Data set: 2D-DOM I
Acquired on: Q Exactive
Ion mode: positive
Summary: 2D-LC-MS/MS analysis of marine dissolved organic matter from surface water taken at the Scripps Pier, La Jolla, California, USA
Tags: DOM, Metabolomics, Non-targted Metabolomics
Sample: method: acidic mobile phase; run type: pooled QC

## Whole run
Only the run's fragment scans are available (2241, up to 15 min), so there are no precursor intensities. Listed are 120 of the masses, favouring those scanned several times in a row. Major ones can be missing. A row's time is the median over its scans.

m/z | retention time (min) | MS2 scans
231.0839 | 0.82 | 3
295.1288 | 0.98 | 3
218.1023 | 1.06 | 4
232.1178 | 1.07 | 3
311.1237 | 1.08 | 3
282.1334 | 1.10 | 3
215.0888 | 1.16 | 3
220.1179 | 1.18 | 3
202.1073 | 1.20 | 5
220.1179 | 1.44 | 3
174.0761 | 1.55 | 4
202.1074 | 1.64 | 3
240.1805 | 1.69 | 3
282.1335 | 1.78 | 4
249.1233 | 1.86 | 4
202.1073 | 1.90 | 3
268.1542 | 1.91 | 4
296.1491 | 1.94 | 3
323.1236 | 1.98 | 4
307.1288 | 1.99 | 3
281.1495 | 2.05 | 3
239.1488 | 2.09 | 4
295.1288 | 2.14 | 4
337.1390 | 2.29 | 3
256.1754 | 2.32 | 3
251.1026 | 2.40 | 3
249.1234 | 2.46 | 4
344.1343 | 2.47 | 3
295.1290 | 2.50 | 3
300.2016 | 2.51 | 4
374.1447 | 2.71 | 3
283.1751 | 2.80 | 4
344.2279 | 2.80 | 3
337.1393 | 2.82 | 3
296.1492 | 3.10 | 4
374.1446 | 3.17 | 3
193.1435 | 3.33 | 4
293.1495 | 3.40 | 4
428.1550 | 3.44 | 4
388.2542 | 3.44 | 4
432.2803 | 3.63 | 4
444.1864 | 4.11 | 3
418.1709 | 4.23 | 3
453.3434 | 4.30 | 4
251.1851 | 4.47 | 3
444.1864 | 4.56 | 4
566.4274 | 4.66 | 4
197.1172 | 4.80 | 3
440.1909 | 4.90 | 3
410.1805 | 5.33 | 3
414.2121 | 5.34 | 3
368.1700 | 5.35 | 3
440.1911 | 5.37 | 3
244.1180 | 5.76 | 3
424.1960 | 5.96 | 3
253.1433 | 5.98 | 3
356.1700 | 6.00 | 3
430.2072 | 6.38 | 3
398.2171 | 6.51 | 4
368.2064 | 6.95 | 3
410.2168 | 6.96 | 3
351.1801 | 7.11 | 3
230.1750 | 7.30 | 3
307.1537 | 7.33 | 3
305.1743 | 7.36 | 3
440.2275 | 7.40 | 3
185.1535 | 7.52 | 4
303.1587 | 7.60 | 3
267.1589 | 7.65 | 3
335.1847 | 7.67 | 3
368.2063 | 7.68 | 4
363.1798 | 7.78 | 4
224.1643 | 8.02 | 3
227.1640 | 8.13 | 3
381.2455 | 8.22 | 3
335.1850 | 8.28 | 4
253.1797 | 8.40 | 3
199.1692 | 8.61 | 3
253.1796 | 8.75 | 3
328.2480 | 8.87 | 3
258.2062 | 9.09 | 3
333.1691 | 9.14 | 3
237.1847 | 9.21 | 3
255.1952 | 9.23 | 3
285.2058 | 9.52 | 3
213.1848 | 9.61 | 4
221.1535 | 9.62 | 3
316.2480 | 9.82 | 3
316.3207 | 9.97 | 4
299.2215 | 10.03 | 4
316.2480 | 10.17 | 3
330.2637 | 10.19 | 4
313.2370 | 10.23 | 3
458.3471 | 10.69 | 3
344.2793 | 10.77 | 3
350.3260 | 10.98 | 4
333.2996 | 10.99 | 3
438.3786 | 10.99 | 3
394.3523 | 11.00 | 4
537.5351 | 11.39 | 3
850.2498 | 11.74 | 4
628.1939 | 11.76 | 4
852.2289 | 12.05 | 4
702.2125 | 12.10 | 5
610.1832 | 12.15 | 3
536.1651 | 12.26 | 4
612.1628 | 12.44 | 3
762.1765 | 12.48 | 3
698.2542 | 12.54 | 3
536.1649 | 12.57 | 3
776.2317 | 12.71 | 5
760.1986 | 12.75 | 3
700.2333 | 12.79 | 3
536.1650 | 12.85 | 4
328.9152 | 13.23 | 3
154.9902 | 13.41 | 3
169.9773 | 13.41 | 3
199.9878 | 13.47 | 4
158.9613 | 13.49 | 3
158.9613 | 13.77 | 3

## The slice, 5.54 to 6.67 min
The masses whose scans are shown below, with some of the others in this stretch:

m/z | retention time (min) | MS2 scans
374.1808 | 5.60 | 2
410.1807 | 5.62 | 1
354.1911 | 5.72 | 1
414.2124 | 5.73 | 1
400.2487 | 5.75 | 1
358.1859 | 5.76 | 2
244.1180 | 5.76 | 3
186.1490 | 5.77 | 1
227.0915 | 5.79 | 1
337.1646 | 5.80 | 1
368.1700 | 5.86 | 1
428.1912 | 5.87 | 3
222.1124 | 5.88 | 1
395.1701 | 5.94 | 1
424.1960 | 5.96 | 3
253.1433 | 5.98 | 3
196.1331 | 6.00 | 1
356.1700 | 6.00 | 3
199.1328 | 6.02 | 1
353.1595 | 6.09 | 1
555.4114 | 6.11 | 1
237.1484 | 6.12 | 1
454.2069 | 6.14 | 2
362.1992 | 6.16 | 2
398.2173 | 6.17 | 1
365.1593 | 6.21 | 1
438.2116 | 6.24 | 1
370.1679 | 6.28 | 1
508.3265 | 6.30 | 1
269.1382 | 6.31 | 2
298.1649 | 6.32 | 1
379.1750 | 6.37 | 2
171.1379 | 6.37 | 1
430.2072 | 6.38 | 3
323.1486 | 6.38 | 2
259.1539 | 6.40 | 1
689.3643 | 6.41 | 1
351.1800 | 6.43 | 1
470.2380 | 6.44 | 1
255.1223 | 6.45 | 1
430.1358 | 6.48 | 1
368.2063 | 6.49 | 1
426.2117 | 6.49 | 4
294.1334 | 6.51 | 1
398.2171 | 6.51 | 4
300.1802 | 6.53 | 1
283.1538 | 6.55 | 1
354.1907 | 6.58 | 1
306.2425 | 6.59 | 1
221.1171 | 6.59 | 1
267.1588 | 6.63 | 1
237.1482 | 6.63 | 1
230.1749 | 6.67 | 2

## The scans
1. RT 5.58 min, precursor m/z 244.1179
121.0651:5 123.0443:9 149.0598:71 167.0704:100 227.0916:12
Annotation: Composition C11H18NO5+; not identified further. (p = 1.00).
Peaks: 227.0916 C11H15O5+ (loss of NH3); 167.0704 C9H11O3+ (loss of C2H7NO2); 149.0598 C9H9O2+; 123.0443 C7H7O2+; 121.0651 C8H9O+

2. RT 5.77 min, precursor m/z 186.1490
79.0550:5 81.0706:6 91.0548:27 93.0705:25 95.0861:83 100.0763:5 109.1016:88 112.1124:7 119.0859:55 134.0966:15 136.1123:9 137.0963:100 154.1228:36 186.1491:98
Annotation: Level 3: related to the [M+H]+ ion of gabapentin, NCC1(CC(=O)O)CCCCC1, with +CH2 (+14.0157 Da). 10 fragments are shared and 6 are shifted. Ion C10H20NO2+, neutral C10H19NO2. Treat the relationship as a lead only.
Peaks: 186.1491 C10H20NO2+ precursor; 154.1228 C9H16NO+ (loss of CH4O); 137.0963 C9H13O+; 136.1123 C9H14N+; 119.0859 C9H11+; 112.1124 C7H14N+ (loss of C3H6O2); 109.1016 C8H13+ (loss of C2H7NO2); 95.0861 C7H11+ (loss of C3H9NO2); 93.0705 C7H9+; 91.0548 C7H7+; 81.0706 C6H9+; 79.0550 C6H7+

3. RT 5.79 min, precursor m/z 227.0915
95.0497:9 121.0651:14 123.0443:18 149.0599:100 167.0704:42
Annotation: Ion C11H15O5+, likely [M+H]+ of C11H14O5; structure open. (p = 1.00).
Peaks: 167.0704 C9H11O3+ (loss of C2H4O2); 149.0599 C9H9O2+ (loss of C2H6O3); 123.0443 C7H7O2+; 121.0651 C8H9O+; 95.0497 C6H7O+

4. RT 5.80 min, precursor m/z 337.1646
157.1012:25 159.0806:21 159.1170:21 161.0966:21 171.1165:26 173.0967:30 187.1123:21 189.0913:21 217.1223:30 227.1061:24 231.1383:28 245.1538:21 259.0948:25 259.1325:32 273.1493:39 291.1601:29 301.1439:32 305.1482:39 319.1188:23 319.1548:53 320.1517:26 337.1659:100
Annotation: Composition C18H25O6+; not identified further. (p = 1.00).
Peaks: 337.1659 C18H25O6+ precursor; 319.1548 C18H23O5+ (loss of H2O); 301.1439 C18H21O4+ (loss of 2 H2O); 291.1601 C17H23O4+ (loss of CH2O2); 273.1493 C17H21O3+ (loss of CH2O2 + H2O); 259.1325 C16H19O3+ (loss of C2H6O3); 245.1538 C16H21O2+ (loss of C2H4O4); 231.1383 C15H19O2+; 217.1223 C14H17O2+; 189.0913 C12H13O2+; 187.1123 C13H15O+; 173.0967 C12H13O+; 171.1165 C13H15+; 161.0966 C11H13O+; 159.1170 C12H15+; 159.0806 C11H11O+; 157.1012 C12H13+

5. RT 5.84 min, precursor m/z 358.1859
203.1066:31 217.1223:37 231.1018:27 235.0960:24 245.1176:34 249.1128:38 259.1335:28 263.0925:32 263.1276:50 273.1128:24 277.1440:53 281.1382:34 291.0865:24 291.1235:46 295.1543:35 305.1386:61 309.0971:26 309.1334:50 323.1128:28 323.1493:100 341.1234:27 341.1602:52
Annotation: Composition C17H28NO7+; not identified further. (p = 1.00).
Peaks: 341.1602 C17H25O7+ (loss of NH3); 323.1493 C17H23O6+ (loss of H2O + NH3); 309.1334 C16H21O6+; 305.1386 C17H21O5+ (loss of 2 H2O + NH3); 295.1543 C16H23O5+ (loss of CH5NO2); 291.1235 C16H19O5+; 281.1382 C15H21O5+ (loss of C2H7NO2); 277.1440 C16H21O4+; 273.1128 C16H17O4+; 263.1276 C15H19O4+; 263.0925 C14H15O5+; 259.1335 C16H19O3+; 249.1128 C14H17O4+; 245.1176 C15H17O3+; 231.1018 C14H15O3+; 217.1223 C14H17O2+

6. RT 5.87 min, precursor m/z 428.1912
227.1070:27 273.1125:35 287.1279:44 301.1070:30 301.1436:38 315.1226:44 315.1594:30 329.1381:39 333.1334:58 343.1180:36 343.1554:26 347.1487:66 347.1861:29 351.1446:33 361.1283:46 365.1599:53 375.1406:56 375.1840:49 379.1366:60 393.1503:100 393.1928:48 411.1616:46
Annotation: Ion C20H30NO9+, likely [M+NH4]+ of C20H26O9; structure open. (p = 0.96).
Peaks: 365.1599 C19H25O7+ (loss of CH5NO2); 361.1283 C19H21O7+; 351.1446 C18H23O7+ (loss of C2H7NO2); 347.1487 C19H23O6+; 343.1180 C19H19O6+; 333.1334 C18H21O6+; 329.1381 C19H21O5+; 315.1594 C19H23O4+; 315.1226 C18H19O5+; 301.1436 C18H21O4+; 301.1070 C17H17O5+; 287.1279 C17H19O4+; 227.1070 C15H15O2+

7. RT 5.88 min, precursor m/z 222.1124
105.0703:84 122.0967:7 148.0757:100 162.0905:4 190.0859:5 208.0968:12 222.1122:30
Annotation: Ion C12H16NO3+, likely [M+H]+ of C12H15NO3; structure open. (p = 1.00). Likely class: Fatty Acyls.
Structure candidates for C12H15NO3 [M+H]+, most likely first: methyl 3-oxo-3-(2-phenylethylamino)propanoate, COC(=O)CC(=O)NCCc1ccccc1: 0.18; O=C(O)CCC(=O)NCCc1ccccc1: 0.04; other: 0.78
Peaks: 222.1122 C12H16NO3+ precursor; 208.0968 C11H14NO3+ (loss of CH2); 190.0859 C11H12NO2+ (loss of CH4O); 148.0757 C9H10NO+ (loss of C3H6O2); 122.0967 C8H12N+; 105.0703 C8H9+

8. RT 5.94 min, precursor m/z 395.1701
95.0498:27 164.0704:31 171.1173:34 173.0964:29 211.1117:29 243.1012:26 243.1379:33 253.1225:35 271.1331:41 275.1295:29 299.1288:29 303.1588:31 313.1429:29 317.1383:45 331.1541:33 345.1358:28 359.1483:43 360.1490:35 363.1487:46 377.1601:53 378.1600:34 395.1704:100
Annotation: Composition C20H27O8+; not identified further. (p = 0.99).
Peaks: 395.1704 C20H27O8+ precursor; 377.1601 C20H25O7+ (loss of H2O); 359.1483 C20H23O6+ (loss of 2 H2O); 331.1541 C19H23O5+ (loss of CH2O2 + H2O); 317.1383 C18H21O5+ (loss of C2H6O3); 313.1429 C19H21O4+; 303.1588 C18H23O4+ (loss of C2H4O4); 299.1288 C18H19O4+; 271.1331 C17H19O3+; 253.1225 C17H17O2+; 243.1379 C16H19O2+; 243.1012 C15H15O3+; 211.1117 C15H15O+; 173.0964 C12H13O+; 171.1173 C13H15+; 95.0498 C6H7O+

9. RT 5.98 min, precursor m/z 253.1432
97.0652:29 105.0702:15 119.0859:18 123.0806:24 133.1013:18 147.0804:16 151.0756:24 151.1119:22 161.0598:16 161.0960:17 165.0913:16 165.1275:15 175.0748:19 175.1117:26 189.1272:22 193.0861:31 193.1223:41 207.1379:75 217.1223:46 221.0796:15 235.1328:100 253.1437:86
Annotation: Ion C14H21O4+, likely [M+H]+ of C14H20O4; structure open. (p = 0.95).
Peaks: 253.1437 C14H21O4+ precursor; 235.1328 C14H19O3+ (loss of H2O); 217.1223 C14H17O2+ (loss of 2 H2O); 207.1379 C13H19O2+ (loss of CH2O2); 193.1223 C12H17O2+ (loss of C2H4O2); 193.0861 C11H13O3+ (loss of C3H8O); 189.1272 C13H17O+ (loss of CH2O2 + H2O); 175.1117 C12H15O+ (loss of C2H6O3); 175.0748 C11H11O2+; 165.1275 C11H17O+ (loss of C3H4O3); 165.0913 C10H13O2+ (loss of C4H8O2); 161.0960 C11H13O+ (loss of C3H8O3); 151.1119 C10H15O+; 151.0756 C9H11O2+; 147.0804 C10H11O+; 133.1013 C10H13+; 123.0806 C8H11O+; 119.0859 C9H11+; 105.0702 C8H9+; 97.0652 C6H9O+

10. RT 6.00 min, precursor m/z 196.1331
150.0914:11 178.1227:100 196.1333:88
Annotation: Composition C11H18NO2+; not identified further. (p = 1.00).
Peaks: 196.1333 C11H18NO2+ precursor; 178.1227 C11H16NO+ (loss of H2O); 150.0914 C9H12NO+ (loss of C2H6O)

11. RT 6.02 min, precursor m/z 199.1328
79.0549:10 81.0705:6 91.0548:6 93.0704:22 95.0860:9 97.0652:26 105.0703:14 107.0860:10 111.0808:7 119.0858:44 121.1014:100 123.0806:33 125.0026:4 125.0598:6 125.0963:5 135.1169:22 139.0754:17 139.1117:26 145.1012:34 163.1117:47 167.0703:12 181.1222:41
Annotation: Ion C11H19O3+, likely [M+H]+ of C11H18O3; structure open. (p = 0.89).
Peaks: 181.1222 C11H17O2+ (loss of H2O); 163.1117 C11H15O+ (loss of 2 H2O); 145.1012 C11H13+ (loss of 3 H2O); 139.1117 C9H15O+ (loss of C2H4O2); 139.0754 C8H11O2+ (loss of C3H8O); 135.1169 C10H15+ (loss of CH2O2 + H2O); 125.0963 C8H13O+ (loss of C3H6O2); 125.0598 C7H9O2+ (loss of C4H10O); 123.0806 C8H11O+ (loss of C3H8O2); 121.1014 C9H13+ (loss of C2H6O3); 119.0858 C9H11+; 111.0808 C7H11O+ (loss of C4H8O2); 107.0860 C8H11+ (loss of C3H8O3); 105.0703 C8H9+; 97.0652 C6H9O+; 95.0860 C7H11+; 93.0704 C7H9+; 91.0548 C7H7+; 81.0705 C6H9+; 79.0549 C6H7+

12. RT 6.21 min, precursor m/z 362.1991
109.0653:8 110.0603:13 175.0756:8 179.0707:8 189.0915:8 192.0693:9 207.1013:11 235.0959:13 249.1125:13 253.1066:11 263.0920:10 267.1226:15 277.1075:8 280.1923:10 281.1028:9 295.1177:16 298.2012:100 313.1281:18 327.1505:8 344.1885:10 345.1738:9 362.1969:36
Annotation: Tentative composition C17H32NO5S+. This ion alone may not settle the call. (p = 0.62).
Peaks: 362.1969 C17H32NO5S+ precursor; 345.1738 C17H29O5S+ (loss of NH3); 344.1885 C17H30NO4S+ (loss of H2O); 298.2012 C16H28NO4+ (loss of CH4OS); 280.1923 C16H26NO3+; 192.0693 C7H14NO3S+; 189.0915 C12H13O2+; 179.0707 C10H11O3+; 175.0756 C11H11O2+; 110.0603 C6H8NO+; 109.0653 C7H9O+

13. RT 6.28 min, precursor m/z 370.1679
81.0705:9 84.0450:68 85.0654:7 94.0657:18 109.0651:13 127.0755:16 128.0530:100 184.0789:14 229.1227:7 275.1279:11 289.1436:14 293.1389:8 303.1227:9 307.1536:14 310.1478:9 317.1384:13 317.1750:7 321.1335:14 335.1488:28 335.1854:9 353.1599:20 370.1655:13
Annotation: Ion C18H28NO5S+, likely [M+H]+ of C18H27NO5S; structure open. A better scan would help confirm this. (p = 0.77).
Peaks: 370.1655 C18H28NO5S+ precursor; 310.1478 C16H24NO3S+ (loss of C2H4O2); 307.1536 C17H23O5+ (loss of CH5NS); 293.1389 C16H21O5+ (loss of C2H7NS); 289.1436 C17H21O4+; 275.1279 C16H19O4+; 229.1227 C15H17O2+; 184.0789 C9H14NOS+; 128.0530 C6H10NS+; 127.0755 C7H11O2+; 109.0651 C7H9O+; 94.0657 C6H8N+; 85.0654 C5H9O+; 84.0450 C4H6NO+; 81.0705 C6H9+

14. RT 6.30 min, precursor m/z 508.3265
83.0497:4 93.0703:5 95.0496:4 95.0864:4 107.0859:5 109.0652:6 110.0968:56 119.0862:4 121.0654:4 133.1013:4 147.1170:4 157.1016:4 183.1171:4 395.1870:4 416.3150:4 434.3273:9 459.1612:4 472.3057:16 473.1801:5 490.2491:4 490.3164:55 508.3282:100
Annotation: Composition C28H46NO7+; not identified further. (p = 1.00).
Peaks: 508.3282 C28H46NO7+ precursor; 490.3164 C28H44NO6+ (loss of H2O); 472.3057 C28H42NO5+ (loss of 2 H2O); 434.3273 C26H44NO4+ (loss of C2H2O3); 183.1171 C14H15+; 157.1016 C12H13+; 147.1170 C11H15+; 133.1013 C10H13+; 121.0654 C8H9O+; 119.0862 C9H11+; 110.0968 C7H12N+; 109.0652 C7H9O+; 107.0859 C8H11+; 95.0864 C7H11+; 95.0496 C6H7O+; 93.0703 C7H9+; 83.0497 C5H7O+

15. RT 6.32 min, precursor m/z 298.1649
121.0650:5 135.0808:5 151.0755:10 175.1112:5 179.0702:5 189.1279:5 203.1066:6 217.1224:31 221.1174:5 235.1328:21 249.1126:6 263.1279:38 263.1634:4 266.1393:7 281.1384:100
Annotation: Ion C15H24NO5+, likely [M+NH4]+ of C15H20O5; structure open. (p = 0.97).
Peaks: 281.1384 C15H21O5+ (loss of NH3); 266.1393 C14H20NO4+ (loss of CH4O); 263.1279 C15H19O4+ (loss of H2O + NH3); 249.1126 C14H17O4+; 235.1328 C14H19O3+ (loss of CH5NO2); 221.1174 C13H17O3+ (loss of C2H7NO2); 217.1224 C14H17O2+; 203.1066 C13H15O2+; 189.1279 C13H17O+; 179.0702 C10H11O3+; 175.1112 C12H15O+; 151.0755 C9H11O2+; 135.0808 C9H11O+; 121.0650 C8H9O+

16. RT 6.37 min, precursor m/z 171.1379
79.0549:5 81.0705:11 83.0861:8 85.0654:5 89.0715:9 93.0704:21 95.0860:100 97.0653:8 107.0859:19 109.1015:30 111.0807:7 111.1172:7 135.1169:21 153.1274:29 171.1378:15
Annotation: Composition C10H19O2+; not identified further. (p = 1.00).
Peaks: 171.1378 C10H19O2+ precursor; 153.1274 C10H17O+ (loss of H2O); 135.1169 C10H15+ (loss of 2 H2O); 111.1172 C8H15+ (loss of C2H4O2); 111.0807 C7H11O+ (loss of C3H8O); 109.1015 C8H13+ (loss of C2H6O2); 107.0859 C8H11+; 97.0653 C6H9O+ (loss of C4H10O); 95.0860 C7H11+ (loss of C3H8O2); 93.0704 C7H9+; 85.0654 C5H9O+ (loss of C5H10O); 83.0861 C6H11+ (loss of C4H8O2); 81.0705 C6H9+ (loss of C4H10O2); 79.0549 C6H7+

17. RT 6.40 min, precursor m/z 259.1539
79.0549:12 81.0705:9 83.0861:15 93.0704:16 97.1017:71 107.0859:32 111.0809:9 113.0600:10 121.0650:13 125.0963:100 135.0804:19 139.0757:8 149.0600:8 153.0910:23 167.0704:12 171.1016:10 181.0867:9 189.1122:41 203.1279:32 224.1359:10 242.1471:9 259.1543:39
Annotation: Composition C13H23O5+; not identified further. (p = 1.00).
Peaks: 259.1543 C13H23O5+ precursor; 203.1279 C10H19O4+ (loss of C3H4O); 189.1122 C9H17O4+ (loss of C4H6O); 181.0867 C10H13O3+; 171.1016 C9H15O3+ (loss of C4H8O2); 153.0910 C9H13O2+; 139.0757 C8H11O2+; 135.0804 C9H11O+; 125.0963 C8H13O+; 121.0650 C8H9O+; 113.0600 C6H9O2+; 111.0809 C7H11O+; 107.0859 C8H11+; 97.1017 C7H13+; 93.0704 C7H9+; 83.0861 C6H11+; 81.0705 C6H9+; 79.0549 C6H7+

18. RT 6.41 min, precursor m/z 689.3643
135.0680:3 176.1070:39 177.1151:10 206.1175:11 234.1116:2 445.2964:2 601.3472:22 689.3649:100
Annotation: Ranked ion formulas (unconfirmed): C36H53N2O11+, score 0.21.

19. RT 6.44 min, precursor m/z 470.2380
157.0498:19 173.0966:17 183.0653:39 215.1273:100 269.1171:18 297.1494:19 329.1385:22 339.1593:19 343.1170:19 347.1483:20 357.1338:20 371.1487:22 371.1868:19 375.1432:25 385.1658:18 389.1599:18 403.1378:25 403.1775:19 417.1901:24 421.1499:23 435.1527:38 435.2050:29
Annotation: Ion C23H36NO9+, likely [M+NH4]+ of C23H32O9; structure open. (p = 0.90).
Peaks: 417.1901 C23H29O7+ (loss of 2 H2O + NH3); 403.1775 C22H27O7+; 389.1599 C21H25O7+; 385.1658 C22H25O6+; 371.1868 C22H27O5+; 371.1487 C21H23O6+; 357.1338 C20H21O6+; 339.1593 C21H23O4+; 215.1273 C11H19O4+; 183.0653 C9H11O4+; 173.0966 C12H13O+; 157.0498 C7H9O4+

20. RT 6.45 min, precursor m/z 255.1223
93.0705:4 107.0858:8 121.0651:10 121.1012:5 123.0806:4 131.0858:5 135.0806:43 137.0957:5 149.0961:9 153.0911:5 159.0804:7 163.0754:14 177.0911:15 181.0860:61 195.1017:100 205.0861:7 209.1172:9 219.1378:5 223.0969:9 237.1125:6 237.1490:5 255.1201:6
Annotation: Ion C13H19O5+, likely [M+H]+ of C13H18O5; structure open. (p = 0.92).
Peaks: 237.1125 C13H17O4+ (loss of H2O); 223.0969 C12H15O4+ (loss of CH4O); 209.1172 C12H17O3+ (loss of CH2O2); 205.0861 C12H13O3+; 195.1017 C11H15O3+ (loss of C2H4O2); 181.0860 C10H13O3+ (loss of C3H6O2); 177.0911 C11H13O2+ (loss of C2H6O3); 163.0754 C10H11O2+ (loss of C3H8O3); 159.0804 C11H11O+; 153.0911 C9H13O2+; 149.0961 C10H13O+; 137.0957 C9H13O+; 135.0806 C9H11O+; 131.0858 C10H11+; 123.0806 C8H11O+; 121.1012 C9H13+; 121.0651 C8H9O+; 107.0858 C8H11+; 93.0705 C7H9+

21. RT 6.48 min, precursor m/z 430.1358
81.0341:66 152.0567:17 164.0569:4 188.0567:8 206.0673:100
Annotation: Low-mass fragments fit 81.0341 C5H5O+.

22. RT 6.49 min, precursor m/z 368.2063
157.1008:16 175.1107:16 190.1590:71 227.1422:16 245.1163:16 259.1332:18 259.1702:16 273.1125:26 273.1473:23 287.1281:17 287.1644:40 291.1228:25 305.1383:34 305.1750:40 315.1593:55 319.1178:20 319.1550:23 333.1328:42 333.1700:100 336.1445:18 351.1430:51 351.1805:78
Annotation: Composition C19H30NO6+; not identified further. (p = 1.00).
Peaks: 351.1805 C19H27O6+ (loss of NH3); 333.1700 C19H25O5+ (loss of H2O + NH3); 319.1550 C18H23O5+; 315.1593 C19H23O4+ (loss of 2 H2O + NH3); 305.1750 C18H25O4+ (loss of CH5NO2); 305.1383 C17H21O5+; 291.1228 C16H19O5+; 287.1644 C18H23O3+; 287.1281 C17H19O4+; 273.1125 C16H17O4+; 259.1702 C17H23O2+; 259.1332 C16H19O3+; 190.1590 C13H20N+; 157.1008 C12H13+

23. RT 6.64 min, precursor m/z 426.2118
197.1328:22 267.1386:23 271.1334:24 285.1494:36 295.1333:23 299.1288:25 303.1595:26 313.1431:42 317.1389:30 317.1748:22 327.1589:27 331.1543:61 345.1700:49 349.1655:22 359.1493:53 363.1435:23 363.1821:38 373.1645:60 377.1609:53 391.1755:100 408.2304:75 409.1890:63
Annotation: Ion C21H32NO8+, likely [M+NH4]+ of C21H28O8; structure open. (p = 0.97).
Peaks: 391.1755 C21H27O7+ (loss of H2O + NH3); 377.1609 C20H25O7+; 373.1645 C21H25O6+ (loss of 2 H2O + NH3); 363.1821 C20H27O6+ (loss of CH5NO2); 363.1435 C19H23O7+; 359.1493 C20H23O6+; 349.1655 C19H25O6+ (loss of C2H7NO2); 345.1700 C20H25O5+; 331.1543 C19H23O5+; 327.1589 C20H23O4+; 317.1748 C19H25O4+; 317.1389 C18H21O5+; 313.1431 C19H21O4+; 303.1595 C18H23O4+; 299.1288 C18H19O4+; 295.1333 C19H19O3+; 285.1494 C18H21O3+; 267.1386 C18H19O2+; 197.1328 C15H17+

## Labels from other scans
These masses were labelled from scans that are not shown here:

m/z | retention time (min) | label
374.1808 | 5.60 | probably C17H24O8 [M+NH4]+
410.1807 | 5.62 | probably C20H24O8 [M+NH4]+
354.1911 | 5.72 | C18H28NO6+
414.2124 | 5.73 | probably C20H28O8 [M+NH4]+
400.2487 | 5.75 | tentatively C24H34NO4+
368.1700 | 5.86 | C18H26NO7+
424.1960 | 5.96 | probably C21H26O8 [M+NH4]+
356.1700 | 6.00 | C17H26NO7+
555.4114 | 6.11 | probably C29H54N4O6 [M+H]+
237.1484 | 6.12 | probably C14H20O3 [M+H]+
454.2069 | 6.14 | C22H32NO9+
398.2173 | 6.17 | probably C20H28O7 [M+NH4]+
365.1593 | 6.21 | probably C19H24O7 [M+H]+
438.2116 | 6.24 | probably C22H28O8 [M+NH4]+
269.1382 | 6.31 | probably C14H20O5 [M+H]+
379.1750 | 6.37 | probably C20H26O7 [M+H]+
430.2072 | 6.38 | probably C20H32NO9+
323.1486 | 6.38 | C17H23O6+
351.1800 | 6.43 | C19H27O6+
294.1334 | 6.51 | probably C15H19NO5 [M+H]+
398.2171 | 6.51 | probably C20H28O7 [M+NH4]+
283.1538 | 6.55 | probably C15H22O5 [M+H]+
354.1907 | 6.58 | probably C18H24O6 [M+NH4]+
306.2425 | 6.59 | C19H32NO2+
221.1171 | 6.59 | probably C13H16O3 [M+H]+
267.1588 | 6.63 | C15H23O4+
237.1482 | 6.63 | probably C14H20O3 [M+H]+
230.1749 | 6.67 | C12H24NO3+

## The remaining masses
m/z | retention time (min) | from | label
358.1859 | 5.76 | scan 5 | C17H28NO7+
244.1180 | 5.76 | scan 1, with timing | probably [M+NH4]+ of the molecule that gives 227.0915 (C11H14O5)
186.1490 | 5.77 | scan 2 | probably C10H19NO2 [M+H]+
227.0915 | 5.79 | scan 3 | probably C11H14O5 [M+H]+
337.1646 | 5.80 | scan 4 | C18H25O6+
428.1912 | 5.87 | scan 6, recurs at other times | probably C20H26O9 [M+NH4]+ (perhaps background, or a peak's tail)
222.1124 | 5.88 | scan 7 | probably C12H15NO3 [M+H]+
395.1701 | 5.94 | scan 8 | C20H27O8+
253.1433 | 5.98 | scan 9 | probably C14H20O4 [M+H]+
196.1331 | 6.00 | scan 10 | C11H18NO2+
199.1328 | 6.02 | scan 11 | probably C11H18O3 [M+H]+
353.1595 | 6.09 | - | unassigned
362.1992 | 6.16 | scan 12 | tentatively C17H32NO5S+
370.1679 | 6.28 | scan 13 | probably C18H27NO5S [M+H]+
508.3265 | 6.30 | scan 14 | C28H46NO7+
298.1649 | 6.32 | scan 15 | probably C15H20O5 [M+NH4]+
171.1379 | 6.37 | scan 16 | C10H19O2+
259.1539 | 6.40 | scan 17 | C13H23O5+
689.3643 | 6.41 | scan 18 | unassigned
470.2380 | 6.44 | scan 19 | probably C23H32O9 [M+NH4]+
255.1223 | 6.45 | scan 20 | probably C13H18O5 [M+H]+
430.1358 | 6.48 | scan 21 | unassigned
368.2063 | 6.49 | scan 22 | C19H30NO6+
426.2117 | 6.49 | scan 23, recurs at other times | probably C21H28O8 [M+NH4]+ (perhaps background, or a peak's tail)
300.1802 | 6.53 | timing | probably [M+NH4]+ of the molecule that gives 283.1538 (C15H22O5)

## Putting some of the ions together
- At 5.79 min, 2 masses probably come from one molecule, C11H14O5: 227.0915 [M+H]+ and 244.1180 [M+NH4]+.
- At 6.55 min, 2 masses probably come from one molecule, C15H22O5: 283.1538 [M+H]+ and 300.1802 [M+NH4]+.